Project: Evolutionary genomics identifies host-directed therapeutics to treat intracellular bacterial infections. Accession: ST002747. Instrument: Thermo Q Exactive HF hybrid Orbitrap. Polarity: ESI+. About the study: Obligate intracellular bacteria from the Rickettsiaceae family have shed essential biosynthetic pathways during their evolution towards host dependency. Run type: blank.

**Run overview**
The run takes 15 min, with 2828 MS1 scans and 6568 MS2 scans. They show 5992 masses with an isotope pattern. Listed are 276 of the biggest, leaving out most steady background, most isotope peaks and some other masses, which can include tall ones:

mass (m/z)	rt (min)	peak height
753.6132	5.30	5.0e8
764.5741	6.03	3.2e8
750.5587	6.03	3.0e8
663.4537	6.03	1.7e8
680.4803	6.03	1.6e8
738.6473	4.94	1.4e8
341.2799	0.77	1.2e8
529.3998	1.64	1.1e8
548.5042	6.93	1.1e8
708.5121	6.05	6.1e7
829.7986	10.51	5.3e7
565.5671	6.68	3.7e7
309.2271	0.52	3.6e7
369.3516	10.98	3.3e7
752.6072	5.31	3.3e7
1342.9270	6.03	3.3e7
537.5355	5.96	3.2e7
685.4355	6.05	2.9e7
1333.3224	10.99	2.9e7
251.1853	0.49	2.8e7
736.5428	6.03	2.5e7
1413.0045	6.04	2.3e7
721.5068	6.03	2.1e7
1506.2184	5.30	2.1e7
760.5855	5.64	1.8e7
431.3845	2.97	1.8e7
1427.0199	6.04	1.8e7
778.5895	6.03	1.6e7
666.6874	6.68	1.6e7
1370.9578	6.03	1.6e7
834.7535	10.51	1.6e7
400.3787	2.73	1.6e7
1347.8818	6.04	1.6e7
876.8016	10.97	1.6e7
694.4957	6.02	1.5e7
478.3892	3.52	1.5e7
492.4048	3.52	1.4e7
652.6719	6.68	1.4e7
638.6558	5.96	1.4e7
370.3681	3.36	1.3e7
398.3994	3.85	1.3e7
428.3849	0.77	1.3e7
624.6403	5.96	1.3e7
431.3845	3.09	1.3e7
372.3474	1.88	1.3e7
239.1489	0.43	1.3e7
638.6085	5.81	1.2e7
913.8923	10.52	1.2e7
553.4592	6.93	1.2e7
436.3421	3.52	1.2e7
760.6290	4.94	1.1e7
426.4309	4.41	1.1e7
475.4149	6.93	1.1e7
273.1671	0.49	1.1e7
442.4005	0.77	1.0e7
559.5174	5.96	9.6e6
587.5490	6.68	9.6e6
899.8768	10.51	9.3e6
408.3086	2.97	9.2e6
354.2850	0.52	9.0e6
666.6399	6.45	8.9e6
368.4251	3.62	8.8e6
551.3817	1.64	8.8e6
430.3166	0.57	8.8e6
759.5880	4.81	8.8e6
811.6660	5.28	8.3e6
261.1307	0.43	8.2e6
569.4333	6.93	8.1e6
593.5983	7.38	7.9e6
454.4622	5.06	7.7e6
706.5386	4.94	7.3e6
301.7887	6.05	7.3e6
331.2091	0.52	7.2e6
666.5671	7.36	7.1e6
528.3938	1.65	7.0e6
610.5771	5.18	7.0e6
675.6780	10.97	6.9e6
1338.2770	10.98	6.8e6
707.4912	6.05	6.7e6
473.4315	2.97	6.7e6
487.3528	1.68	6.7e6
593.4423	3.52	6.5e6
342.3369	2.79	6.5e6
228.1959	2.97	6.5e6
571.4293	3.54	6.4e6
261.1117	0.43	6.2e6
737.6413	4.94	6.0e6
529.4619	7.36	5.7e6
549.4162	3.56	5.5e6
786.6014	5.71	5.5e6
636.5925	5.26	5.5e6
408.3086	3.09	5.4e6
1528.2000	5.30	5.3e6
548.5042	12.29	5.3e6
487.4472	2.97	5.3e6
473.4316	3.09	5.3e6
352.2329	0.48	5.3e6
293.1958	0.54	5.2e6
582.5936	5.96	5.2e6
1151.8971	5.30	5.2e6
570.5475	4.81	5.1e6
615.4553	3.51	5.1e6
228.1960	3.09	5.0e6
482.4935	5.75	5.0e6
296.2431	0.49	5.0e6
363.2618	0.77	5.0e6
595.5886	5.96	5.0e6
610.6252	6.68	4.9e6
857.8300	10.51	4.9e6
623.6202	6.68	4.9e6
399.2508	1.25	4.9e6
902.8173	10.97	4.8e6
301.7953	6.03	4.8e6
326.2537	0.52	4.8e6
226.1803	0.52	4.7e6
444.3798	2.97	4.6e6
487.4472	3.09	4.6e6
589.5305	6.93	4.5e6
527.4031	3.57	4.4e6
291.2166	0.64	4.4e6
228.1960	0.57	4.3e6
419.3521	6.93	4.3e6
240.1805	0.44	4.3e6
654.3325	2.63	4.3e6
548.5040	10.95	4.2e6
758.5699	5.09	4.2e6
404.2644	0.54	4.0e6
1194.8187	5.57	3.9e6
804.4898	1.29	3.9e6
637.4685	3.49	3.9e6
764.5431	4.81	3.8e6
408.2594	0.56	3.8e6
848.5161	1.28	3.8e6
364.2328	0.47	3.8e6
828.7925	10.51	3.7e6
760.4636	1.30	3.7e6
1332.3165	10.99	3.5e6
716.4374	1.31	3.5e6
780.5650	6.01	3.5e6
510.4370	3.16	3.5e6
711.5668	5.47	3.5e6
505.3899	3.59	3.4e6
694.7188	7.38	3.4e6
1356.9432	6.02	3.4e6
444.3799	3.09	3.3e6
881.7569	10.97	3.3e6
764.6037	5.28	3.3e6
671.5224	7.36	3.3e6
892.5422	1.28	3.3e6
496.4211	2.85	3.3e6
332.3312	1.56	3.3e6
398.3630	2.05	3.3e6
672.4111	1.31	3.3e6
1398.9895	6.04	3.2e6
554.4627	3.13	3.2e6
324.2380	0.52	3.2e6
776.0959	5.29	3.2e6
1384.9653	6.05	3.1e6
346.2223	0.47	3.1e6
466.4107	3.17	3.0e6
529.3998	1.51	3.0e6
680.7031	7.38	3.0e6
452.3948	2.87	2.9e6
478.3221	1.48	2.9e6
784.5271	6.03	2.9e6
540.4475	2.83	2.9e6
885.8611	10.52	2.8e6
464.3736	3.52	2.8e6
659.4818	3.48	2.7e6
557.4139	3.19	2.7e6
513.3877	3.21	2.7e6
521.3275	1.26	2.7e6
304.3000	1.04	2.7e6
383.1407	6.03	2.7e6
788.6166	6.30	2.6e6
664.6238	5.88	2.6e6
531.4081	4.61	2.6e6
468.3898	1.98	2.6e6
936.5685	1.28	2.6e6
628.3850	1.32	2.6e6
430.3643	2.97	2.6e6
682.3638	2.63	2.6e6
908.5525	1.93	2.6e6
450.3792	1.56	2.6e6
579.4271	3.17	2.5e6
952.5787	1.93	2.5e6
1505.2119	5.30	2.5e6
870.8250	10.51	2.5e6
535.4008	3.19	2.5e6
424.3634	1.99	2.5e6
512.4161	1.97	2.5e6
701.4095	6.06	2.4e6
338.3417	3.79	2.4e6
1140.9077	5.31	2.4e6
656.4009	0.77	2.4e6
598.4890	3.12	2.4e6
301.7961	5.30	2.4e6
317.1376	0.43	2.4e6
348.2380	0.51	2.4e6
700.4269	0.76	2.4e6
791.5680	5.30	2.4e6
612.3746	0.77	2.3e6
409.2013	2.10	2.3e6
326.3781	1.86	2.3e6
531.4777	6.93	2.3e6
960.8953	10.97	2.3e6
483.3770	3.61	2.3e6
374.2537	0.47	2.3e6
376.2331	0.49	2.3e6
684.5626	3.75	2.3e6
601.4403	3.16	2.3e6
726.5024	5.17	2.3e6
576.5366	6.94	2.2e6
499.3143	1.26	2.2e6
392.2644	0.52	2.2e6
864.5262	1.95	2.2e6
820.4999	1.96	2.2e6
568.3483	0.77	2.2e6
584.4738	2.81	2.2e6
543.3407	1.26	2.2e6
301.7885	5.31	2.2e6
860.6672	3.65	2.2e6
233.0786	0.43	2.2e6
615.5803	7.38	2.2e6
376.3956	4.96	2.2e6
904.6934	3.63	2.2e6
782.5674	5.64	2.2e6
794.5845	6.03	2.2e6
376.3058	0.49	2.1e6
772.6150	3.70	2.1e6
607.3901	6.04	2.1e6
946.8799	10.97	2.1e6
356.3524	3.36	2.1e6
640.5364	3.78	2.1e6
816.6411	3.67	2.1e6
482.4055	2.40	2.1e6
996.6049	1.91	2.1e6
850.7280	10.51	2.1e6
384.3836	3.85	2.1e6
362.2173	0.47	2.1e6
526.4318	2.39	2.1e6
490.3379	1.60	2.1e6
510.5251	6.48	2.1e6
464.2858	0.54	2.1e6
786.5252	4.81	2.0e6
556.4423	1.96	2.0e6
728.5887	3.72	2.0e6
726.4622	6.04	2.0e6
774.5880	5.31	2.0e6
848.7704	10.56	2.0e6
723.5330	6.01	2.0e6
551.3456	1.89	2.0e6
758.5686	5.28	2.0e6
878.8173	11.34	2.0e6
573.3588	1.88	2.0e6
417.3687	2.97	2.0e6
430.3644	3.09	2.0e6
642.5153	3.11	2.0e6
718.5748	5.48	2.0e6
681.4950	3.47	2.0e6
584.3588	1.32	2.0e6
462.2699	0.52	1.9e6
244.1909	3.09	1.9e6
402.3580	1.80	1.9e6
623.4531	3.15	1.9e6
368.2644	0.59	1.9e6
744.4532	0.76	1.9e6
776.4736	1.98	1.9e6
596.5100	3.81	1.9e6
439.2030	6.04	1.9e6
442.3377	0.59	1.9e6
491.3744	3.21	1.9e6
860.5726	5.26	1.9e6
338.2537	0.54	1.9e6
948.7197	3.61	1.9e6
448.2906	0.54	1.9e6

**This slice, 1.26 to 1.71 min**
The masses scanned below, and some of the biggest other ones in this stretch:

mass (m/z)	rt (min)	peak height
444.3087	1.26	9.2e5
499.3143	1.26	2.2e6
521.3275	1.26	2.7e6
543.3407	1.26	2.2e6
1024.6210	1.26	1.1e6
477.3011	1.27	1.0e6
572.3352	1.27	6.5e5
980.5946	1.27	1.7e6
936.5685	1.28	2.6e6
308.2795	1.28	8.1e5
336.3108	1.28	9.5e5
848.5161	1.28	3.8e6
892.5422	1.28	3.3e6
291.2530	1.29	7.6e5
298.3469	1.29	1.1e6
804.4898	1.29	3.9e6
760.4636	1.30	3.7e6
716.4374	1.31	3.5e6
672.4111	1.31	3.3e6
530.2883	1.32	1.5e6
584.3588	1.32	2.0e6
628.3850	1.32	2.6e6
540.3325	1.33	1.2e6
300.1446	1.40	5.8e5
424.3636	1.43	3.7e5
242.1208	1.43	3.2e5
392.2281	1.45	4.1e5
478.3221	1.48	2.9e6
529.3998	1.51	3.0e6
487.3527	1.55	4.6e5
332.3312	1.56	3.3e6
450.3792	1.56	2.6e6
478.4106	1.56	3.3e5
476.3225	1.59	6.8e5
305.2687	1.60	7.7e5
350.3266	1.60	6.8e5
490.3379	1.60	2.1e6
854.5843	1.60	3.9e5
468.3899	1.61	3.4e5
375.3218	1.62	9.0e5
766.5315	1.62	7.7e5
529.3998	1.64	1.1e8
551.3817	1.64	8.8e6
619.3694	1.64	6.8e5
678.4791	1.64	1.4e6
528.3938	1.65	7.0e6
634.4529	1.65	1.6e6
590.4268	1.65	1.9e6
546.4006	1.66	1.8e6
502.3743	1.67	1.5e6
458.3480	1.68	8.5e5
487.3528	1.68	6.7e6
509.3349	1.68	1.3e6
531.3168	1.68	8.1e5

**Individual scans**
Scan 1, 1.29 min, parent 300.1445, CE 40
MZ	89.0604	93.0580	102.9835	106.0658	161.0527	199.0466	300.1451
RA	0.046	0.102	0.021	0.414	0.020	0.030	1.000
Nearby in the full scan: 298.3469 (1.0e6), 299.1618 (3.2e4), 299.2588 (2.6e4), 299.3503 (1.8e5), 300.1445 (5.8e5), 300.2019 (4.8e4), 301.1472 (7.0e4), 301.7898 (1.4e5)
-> Tentative formulas, best first: C14H22NO6+ 0.58. If C14H22NO6+: peaks explained: 106.0658 C7H8N+, 89.0604 C4H9O2+.

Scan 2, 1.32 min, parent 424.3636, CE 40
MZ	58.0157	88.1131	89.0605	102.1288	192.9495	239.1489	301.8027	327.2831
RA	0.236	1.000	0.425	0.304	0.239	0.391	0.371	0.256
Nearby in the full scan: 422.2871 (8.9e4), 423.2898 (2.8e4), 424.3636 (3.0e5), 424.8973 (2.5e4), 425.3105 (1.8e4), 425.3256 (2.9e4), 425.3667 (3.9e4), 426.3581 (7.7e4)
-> Tentative composition C22H50NO6+. Estimated probability 0.72. Likely class: Organooxygen compounds.

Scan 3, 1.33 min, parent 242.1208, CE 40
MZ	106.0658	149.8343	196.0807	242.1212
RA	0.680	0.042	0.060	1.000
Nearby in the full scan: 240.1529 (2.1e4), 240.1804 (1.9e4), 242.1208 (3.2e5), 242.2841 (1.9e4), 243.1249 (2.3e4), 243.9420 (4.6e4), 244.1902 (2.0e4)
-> Tentative composition C12H20NO2S+. Estimated probability 0.61.
Peaks: m/z 106.0658 C7H8N+; m/z 196.0807 C10H14NOS+ (C2H6O lost); m/z 242.1212 precursor

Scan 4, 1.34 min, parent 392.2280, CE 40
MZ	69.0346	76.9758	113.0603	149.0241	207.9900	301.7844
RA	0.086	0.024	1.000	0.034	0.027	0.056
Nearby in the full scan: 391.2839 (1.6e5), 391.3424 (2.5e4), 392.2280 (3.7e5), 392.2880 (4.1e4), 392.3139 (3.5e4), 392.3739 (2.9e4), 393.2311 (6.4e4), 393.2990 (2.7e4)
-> Tentatively C=C(C)C(=O)OCCOCCOCCOCCOCCOC(=O)C(=C)C or a related isomer (C18H30O8, [M+NH4]+). Estimated probability 0.52.
Peaks: m/z 69.0346 C4H5O+; m/z 113.0603 C6H9O2+
Possible structures for C18H30O8 [M+NH4]+ (probability): C=C(C)C(=O)OCCOCCOCCOCCOCCOC(=O)C(=C)C (37%); other (63%)

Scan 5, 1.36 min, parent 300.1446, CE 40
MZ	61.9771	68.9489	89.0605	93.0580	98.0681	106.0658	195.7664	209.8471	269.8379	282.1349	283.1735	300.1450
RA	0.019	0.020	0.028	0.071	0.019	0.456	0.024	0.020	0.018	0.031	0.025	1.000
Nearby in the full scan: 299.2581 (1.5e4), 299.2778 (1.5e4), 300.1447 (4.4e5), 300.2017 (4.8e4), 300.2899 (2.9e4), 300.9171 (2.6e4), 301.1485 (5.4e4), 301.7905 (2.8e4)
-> Tentative formulas, best first: C14H22NO6+ 0.91. Top candidate: [M+H]+ of C14H21NO6. If C14H22NO6+: fragment formulas: 282.1349 C14H20NO5+, 106.0658 C7H8N+, 89.0605 C4H9O2+.

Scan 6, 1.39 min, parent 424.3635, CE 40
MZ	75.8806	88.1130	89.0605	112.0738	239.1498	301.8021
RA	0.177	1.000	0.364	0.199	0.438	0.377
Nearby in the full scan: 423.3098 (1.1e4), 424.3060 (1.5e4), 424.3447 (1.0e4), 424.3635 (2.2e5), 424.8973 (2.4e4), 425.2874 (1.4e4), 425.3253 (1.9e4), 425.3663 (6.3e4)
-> Tentative composition C22H50NO6+. Estimated probability 0.89. Likely class: Organooxygen compounds.
Peaks: m/z 239.1498 C10H23O6+

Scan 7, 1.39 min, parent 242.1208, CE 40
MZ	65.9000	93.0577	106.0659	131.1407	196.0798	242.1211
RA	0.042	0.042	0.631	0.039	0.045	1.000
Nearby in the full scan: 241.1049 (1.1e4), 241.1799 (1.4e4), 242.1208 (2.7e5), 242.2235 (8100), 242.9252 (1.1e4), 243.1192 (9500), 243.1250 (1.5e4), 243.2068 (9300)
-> Ion C12H20NO2S+, likely [M+H]+ of C12H19NO2S; structure open. A better scan would help confirm this. Estimated probability 0.90.
Peaks: m/z 106.0659 C7H8N+; m/z 196.0798 C10H14NOS+ (C2H6O lost); m/z 242.1211 precursor

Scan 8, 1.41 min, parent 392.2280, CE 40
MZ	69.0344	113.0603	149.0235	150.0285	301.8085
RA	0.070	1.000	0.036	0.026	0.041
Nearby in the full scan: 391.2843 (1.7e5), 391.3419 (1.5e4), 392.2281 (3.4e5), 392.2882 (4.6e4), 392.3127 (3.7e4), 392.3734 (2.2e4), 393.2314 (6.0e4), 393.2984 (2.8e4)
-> Tentatively C=C(C)C(=O)OCCOCCOCCOCCOCCOC(=O)C(=C)C or a related isomer (C18H30O8, [M+NH4]+). Estimated probability 0.52.
Peaks: m/z 69.0344 C4H5O+; m/z 113.0603 C6H9O2+
Possible structures for C18H30O8 [M+NH4]+ (probability): C=C(C)C(=O)OCCOCCOCCOCCOCCOC(=O)C(=C)C (37%); other (63%)

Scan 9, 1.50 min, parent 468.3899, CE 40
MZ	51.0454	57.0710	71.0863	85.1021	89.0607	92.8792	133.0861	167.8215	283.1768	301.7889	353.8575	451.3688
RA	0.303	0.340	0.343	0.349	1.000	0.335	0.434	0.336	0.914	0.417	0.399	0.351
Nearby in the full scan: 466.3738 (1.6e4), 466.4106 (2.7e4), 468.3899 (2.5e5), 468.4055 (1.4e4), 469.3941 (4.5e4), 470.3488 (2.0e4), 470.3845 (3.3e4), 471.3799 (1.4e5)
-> Tentative composition C24H54NO7+. Estimated probability 0.56.
Peaks: m/z 57.0710 C4H9+; m/z 71.0863 C5H11+; m/z 85.1021 C6H13+; m/z 283.1768 C12H27O7+
Possible structures for C24H50O7 [M+NH4]+ (probability): Hexaethylene glycol monododecyl ether, CCCCCCCCCCCCOCCOCCOCCOCCOCCOCCO (46%); other (54%)

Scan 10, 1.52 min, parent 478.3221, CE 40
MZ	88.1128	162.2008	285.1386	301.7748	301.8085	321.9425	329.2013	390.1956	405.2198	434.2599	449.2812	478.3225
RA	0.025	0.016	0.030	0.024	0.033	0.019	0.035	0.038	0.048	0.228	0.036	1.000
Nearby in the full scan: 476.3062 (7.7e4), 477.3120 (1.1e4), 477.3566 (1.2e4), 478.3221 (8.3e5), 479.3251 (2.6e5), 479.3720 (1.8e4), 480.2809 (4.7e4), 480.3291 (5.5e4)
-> Tentative composition C33H40N3+. A better scan would help confirm this.

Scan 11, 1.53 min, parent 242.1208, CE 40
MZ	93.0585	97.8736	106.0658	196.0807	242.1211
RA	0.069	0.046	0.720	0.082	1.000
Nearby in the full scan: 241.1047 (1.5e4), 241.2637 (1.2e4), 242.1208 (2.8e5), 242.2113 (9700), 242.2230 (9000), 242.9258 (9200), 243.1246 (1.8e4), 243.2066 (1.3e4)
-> Ion C12H20NO2S+, likely [M+H]+ of C12H19NO2S; structure open. A better scan would help confirm this. Estimated probability 0.90.
Peaks: m/z 106.0658 C7H8N+; m/z 196.0807 C10H14NOS+ (C2H6O lost); m/z 242.1211 precursor

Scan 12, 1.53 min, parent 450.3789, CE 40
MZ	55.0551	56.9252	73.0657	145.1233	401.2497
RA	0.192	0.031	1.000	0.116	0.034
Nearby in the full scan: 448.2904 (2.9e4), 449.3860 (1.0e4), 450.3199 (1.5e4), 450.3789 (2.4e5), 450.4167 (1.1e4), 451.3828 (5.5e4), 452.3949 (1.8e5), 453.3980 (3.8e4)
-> Ion C24H52NO6+, likely [M+NH4]+ of C24H48O6; structure open. Estimated probability 0.83.
Peaks: m/z 55.0551 C4H7+; m/z 73.0657 C4H9O+; m/z 145.1233 C8H17O2+
Possible structures for C24H48O6 [M+NH4]+ (probability): 1,6,11,16,21,26-hexaoxacyclotriacontane, C1CCOCCCCOCCCCOCCCCOCCCCOCCCCOC1 (48%); other (52%)

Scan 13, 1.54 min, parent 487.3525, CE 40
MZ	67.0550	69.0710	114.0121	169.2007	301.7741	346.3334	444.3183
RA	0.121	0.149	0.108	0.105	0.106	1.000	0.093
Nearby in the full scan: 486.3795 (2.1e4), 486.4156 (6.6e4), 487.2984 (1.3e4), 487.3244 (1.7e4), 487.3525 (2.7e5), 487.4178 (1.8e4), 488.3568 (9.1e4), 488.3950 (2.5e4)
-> Small ions: 67.0550 C5H7+. Tentative formulas, best first: C29H47N2O4+ 0.27.

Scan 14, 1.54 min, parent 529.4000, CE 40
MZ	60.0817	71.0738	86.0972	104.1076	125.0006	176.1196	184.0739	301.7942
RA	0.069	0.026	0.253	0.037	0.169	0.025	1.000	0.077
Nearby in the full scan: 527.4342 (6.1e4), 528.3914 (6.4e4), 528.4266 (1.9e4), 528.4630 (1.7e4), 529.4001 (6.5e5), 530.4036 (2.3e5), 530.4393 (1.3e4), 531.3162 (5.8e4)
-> Small ions: 86.0972 C5H12N+, 60.0817 C3H10N+.

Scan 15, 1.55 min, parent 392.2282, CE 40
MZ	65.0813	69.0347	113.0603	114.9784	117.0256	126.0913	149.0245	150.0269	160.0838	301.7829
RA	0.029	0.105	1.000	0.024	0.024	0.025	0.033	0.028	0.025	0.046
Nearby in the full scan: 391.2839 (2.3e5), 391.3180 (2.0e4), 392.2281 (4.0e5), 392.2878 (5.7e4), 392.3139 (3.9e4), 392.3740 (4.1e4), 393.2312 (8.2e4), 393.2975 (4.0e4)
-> Tentatively C=C(C)C(=O)OCCOCCOCCOCCOCCOC(=O)C(=C)C or a related isomer (C18H30O8, [M+NH4]+). Estimated probability 0.52.
Peaks: m/z 69.0347 C4H5O+; m/z 113.0603 C6H9O2+
Possible structures for C18H30O8 [M+NH4]+ (probability): C=C(C)C(=O)OCCOCCOCCOCCOCCOC(=O)C(=C)C (37%); other (63%)

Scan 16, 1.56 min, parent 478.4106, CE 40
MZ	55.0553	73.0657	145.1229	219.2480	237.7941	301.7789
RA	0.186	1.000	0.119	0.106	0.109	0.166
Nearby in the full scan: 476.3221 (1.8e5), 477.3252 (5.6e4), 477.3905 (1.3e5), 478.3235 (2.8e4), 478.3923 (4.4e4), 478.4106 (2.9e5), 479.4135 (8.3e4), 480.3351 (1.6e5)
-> Tentative formulas, best first: C26H56NO6+ 0.69. If C26H56NO6+: fragment formulas: 145.1229 C8H17O2+, 73.0657 C4H9O+, 55.0553 C4H7+.

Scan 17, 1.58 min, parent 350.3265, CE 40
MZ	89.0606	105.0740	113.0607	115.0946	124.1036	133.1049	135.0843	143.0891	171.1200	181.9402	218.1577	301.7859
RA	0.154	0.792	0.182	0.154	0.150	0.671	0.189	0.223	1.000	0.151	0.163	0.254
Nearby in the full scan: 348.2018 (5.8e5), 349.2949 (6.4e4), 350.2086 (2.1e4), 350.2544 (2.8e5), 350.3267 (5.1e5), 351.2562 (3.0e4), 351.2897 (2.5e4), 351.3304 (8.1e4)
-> Tentative composition C19H44NO4+. This spectrum alone may not be enough to confirm it. Much of the strong signal is not assigned to this ion.

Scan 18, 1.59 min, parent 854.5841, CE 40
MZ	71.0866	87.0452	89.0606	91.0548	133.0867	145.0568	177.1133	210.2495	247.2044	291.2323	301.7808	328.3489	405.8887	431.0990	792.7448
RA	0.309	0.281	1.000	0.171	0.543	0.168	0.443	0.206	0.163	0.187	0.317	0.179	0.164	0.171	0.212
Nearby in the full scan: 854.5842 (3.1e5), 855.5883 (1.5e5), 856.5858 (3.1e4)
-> [M+NH4]+ of C43H80O15, probably CCCCCCCCCc1ccc(OCCOCCOCCOCCOCCOCCOCCOCCOCCOCCOCCOCCOCCOCCO)cc1. Estimated probability 0.70. Likely class: Phenol ethers.
Peaks: m/z 71.0866 C5H11+ (*CCCCC); m/z 87.0452 C4H7O2+; m/z 89.0606 C4H9O2+ (*CCOCCO); m/z 91.0548 C7H7+ benzyl/tropylium; m/z 133.0867 C6H13O3+ (*CCOCCOCCO); m/z 177.1133 C8H17O4+ (*CCOCCOCCOCCO)
Possible structures for C43H80O15 [M+NH4]+ (probability): CCCCCCCCCc1ccc(OCCOCCOCCOCCOCCOCCOCCOCCOCCOCCOCCOCCOCCOCCO)cc1 (70%); other (30%)

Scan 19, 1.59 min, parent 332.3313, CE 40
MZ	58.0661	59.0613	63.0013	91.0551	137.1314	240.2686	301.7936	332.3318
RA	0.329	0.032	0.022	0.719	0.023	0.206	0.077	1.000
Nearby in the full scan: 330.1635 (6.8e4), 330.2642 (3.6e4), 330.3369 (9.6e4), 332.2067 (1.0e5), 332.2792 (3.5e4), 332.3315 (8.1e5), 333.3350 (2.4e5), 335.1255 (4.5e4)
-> Benzyl-dimethyl-tetradecylammonium, CCCCCCCCCCCCCC[N+](C)(C)Cc1ccccc1 or a close isomer (C23H42N, [M]+). Estimated probability 0.95. Likely class: Benzene and substituted derivatives.
Peaks: m/z 58.0661 C3H8N+; m/z 91.0551 C7H7+; m/z 332.3318 precursor

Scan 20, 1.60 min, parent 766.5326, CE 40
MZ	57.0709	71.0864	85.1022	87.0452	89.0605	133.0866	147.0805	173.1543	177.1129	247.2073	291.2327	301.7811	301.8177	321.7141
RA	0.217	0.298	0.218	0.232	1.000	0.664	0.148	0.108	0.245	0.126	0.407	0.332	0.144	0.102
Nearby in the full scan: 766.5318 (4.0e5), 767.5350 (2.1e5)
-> Tentatively CCCCCCCCCc1ccc(OCCOCCOCCOCCOCCOCCOCCOCCOCCOCCOCCOCCO)cc1 or a related isomer (C39H72O13, [M+NH4]+). Estimated probability 0.53. Likely class: Phenol ethers.
Peaks: m/z 57.0709 C4H9+; m/z 71.0864 C5H11+; m/z 85.1022 C6H13+; m/z 87.0452 C4H7O2+; m/z 89.0605 C4H9O2+; m/z 133.0866 C6H13O3+; m/z 147.0805 C10H11O+; m/z 173.1543 C10H21O2+; m/z 177.1129 C8H17O4+; m/z 247.2073 C17H27O+
Possible structures for C39H72O13 [M+NH4]+ (probability): CCCCCCCCCc1ccc(OCCOCCOCCOCCOCCOCCOCCOCCOCCOCCOCCOCCO)cc1 (34%); CCCCCCC(C)(C)c1ccc(OCCOCCOCCOCCOCCOCCOCCOCCOCCOCCOCCOCCO)cc1 (10%); CCC(C)CCC(CC)c1ccc(OCCOCCOCCOCCOCCOCCOCCOCCOCCOCCOCCOCCO)cc1 (6%); CCCCC(CCCC)c1ccc(OCCOCCOCCOCCOCCOCCOCCOCCOCCOCCOCCOCCO)cc1 (3%); other (47%)

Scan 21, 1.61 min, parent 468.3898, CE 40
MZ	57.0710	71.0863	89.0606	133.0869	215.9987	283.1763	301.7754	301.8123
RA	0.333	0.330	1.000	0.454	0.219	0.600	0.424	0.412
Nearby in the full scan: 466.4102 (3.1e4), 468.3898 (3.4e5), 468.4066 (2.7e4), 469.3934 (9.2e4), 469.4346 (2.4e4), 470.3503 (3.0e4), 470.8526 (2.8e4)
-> Ion C24H54NO7+, likely [M+NH4]+ of C24H50O7; structure open. Estimated probability 0.72. Likely class: Organooxygen compounds. A better scan would help confirm this.
Peaks: m/z 57.0710 C4H9+; m/z 71.0863 C5H11+; m/z 283.1763 C12H27O7+
Possible structures for C24H50O7 [M+NH4]+ (probability): Hexaethylene glycol monododecyl ether, CCCCCCCCCCCCOCCOCCOCCOCCOCCOCCO (10%); CCCCCCCCCCC(C)OCCOCCOCCOCCOCCOCCO (in silico) (7%); CC(C)CC(C)CC(CC(C)C)OCCOCCOCCOCCOCCOCCO (3%); other (80%)

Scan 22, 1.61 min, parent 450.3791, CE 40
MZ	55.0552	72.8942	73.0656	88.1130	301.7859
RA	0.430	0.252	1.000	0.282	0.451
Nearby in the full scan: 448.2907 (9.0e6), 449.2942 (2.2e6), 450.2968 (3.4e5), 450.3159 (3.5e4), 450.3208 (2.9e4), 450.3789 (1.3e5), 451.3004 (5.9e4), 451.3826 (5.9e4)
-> Tentative composition C24H52NO6+. Estimated probability 0.52. The spectrum may be mixed.
Peaks: m/z 55.0552 C4H7+; m/z 73.0656 C4H9O+; m/z 88.1130 C5H14N+
Possible structures for C24H48O6 [M+NH4]+ (probability): 3-[tris(3-methoxypropoxy)methyl]undec-1-ene, C=CC(CCCCCCCC)C(OCCCOC)(OCCCOC)OCCCOC (14%); other (86%)

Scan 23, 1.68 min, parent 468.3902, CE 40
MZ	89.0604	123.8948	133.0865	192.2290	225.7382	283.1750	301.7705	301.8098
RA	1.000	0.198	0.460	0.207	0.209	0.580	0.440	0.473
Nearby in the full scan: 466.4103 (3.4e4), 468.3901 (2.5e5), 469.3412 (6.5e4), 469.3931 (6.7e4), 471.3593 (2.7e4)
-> Tentative composition C24H54NO7+. A better scan would help confirm this.

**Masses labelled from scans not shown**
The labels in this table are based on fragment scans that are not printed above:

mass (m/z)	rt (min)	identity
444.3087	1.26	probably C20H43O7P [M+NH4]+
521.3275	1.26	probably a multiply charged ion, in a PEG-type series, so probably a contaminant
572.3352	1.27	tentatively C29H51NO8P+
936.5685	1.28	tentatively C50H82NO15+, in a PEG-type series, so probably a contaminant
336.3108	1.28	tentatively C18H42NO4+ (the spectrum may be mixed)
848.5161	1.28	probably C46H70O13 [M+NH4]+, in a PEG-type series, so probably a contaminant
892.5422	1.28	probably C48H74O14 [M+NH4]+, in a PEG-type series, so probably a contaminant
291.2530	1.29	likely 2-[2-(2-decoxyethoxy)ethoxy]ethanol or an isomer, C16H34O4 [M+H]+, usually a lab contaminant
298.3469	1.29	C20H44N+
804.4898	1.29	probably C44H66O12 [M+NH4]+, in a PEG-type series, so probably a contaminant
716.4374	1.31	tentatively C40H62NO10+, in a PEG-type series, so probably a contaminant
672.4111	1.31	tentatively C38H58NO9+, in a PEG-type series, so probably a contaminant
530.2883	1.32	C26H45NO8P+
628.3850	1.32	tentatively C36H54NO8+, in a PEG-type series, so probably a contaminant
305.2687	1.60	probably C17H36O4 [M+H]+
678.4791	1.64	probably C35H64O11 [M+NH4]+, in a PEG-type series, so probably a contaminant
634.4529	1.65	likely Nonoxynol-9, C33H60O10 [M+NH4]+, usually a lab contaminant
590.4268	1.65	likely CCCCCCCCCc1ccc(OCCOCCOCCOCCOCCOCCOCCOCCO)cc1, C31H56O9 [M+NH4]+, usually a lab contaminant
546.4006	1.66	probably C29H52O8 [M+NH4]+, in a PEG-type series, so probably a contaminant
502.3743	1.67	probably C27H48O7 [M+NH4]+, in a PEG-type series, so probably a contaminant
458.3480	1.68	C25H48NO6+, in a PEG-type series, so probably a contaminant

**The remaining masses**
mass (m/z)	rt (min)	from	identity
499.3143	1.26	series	probably an ethoxylated polymer, one of a series 44.026 Da apart in neutral mass
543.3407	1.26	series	probably an ethoxylated polymer, one of a series 44.026 Da apart in neutral mass
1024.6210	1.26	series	probably an ethoxylated polymer, one of a series 44.026 Da apart in neutral mass
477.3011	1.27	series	probably an ethoxylated polymer, one of a series 44.026 Da apart in neutral mass
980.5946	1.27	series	probably an ethoxylated polymer, one of a series 44.026 Da apart in neutral mass
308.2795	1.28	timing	probably [M+NH4]+ of the molecule that gives 291.2530 (likely 2-[2-(2-decoxyethoxy)ethoxy]ethanol or an isomer), usually a lab contaminant
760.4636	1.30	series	probably an ethoxylated polymer, one of a series 44.026 Da apart in neutral mass
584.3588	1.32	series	probably an ethoxylated polymer, one of a series 44.026 Da apart in neutral mass
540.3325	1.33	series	probably an ethoxylated polymer, one of a series 44.026 Da apart in neutral mass
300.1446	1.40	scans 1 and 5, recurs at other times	unlabelled (perhaps background, or a peak's tail)
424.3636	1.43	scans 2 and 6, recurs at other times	tentatively C22H50NO6+ (perhaps background, or a peak's tail)
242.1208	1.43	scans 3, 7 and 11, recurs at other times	probably C12H19NO2S [M+H]+ (perhaps background, or a peak's tail)
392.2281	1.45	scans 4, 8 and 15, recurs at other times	tentatively C=C(C)C(=O)OCCOCCOCCOCCOCCOC(=O)C(=C)C or an isomer, C18H30O8 [M+NH4]+, usually a lab contaminant (perhaps background, or a peak's tail)
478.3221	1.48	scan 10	tentatively C33H40N3+
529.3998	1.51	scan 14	unlabelled
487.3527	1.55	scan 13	unlabelled
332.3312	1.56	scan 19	Benzyl-dimethyl-tetradecylammonium or an isomer, C23H42N [M]+, usually a lab contaminant
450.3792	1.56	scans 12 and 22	probably C24H48O6 [M+NH4]+
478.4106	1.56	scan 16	unlabelled
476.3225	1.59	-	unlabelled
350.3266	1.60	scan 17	tentatively C19H44NO4+ (the spectrum may be mixed)
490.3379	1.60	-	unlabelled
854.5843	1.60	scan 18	likely CCCCCCCCCc1ccc(OCCOCCOCCOCCOCCOCCOCCOCCOCCOCCOCCOCCOCCOCCO)cc1, C43H80O15 [M+NH4]+, usually a lab contaminant
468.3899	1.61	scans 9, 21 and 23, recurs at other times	probably C24H50O7 [M+NH4]+ (perhaps background, or a peak's tail)
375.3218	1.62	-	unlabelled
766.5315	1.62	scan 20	tentatively CCCCCCCCCc1ccc(OCCOCCOCCOCCOCCOCCOCCOCCOCCOCCOCCOCCO)cc1 or an isomer, C39H72O13 [M+NH4]+, usually a lab contaminant
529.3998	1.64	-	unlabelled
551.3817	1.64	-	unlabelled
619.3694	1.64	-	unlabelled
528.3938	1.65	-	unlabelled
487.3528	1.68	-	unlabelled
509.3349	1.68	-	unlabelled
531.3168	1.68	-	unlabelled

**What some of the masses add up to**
- At 1.29 min, 2 masses probably come from one molecule, likely 2-[2-(2-decoxyethoxy)ethoxy]ethanol or an isomer (C16H34O4), usually a lab contaminant: 291.2530 [M+H]+ and 308.2795 [M+NH4]+.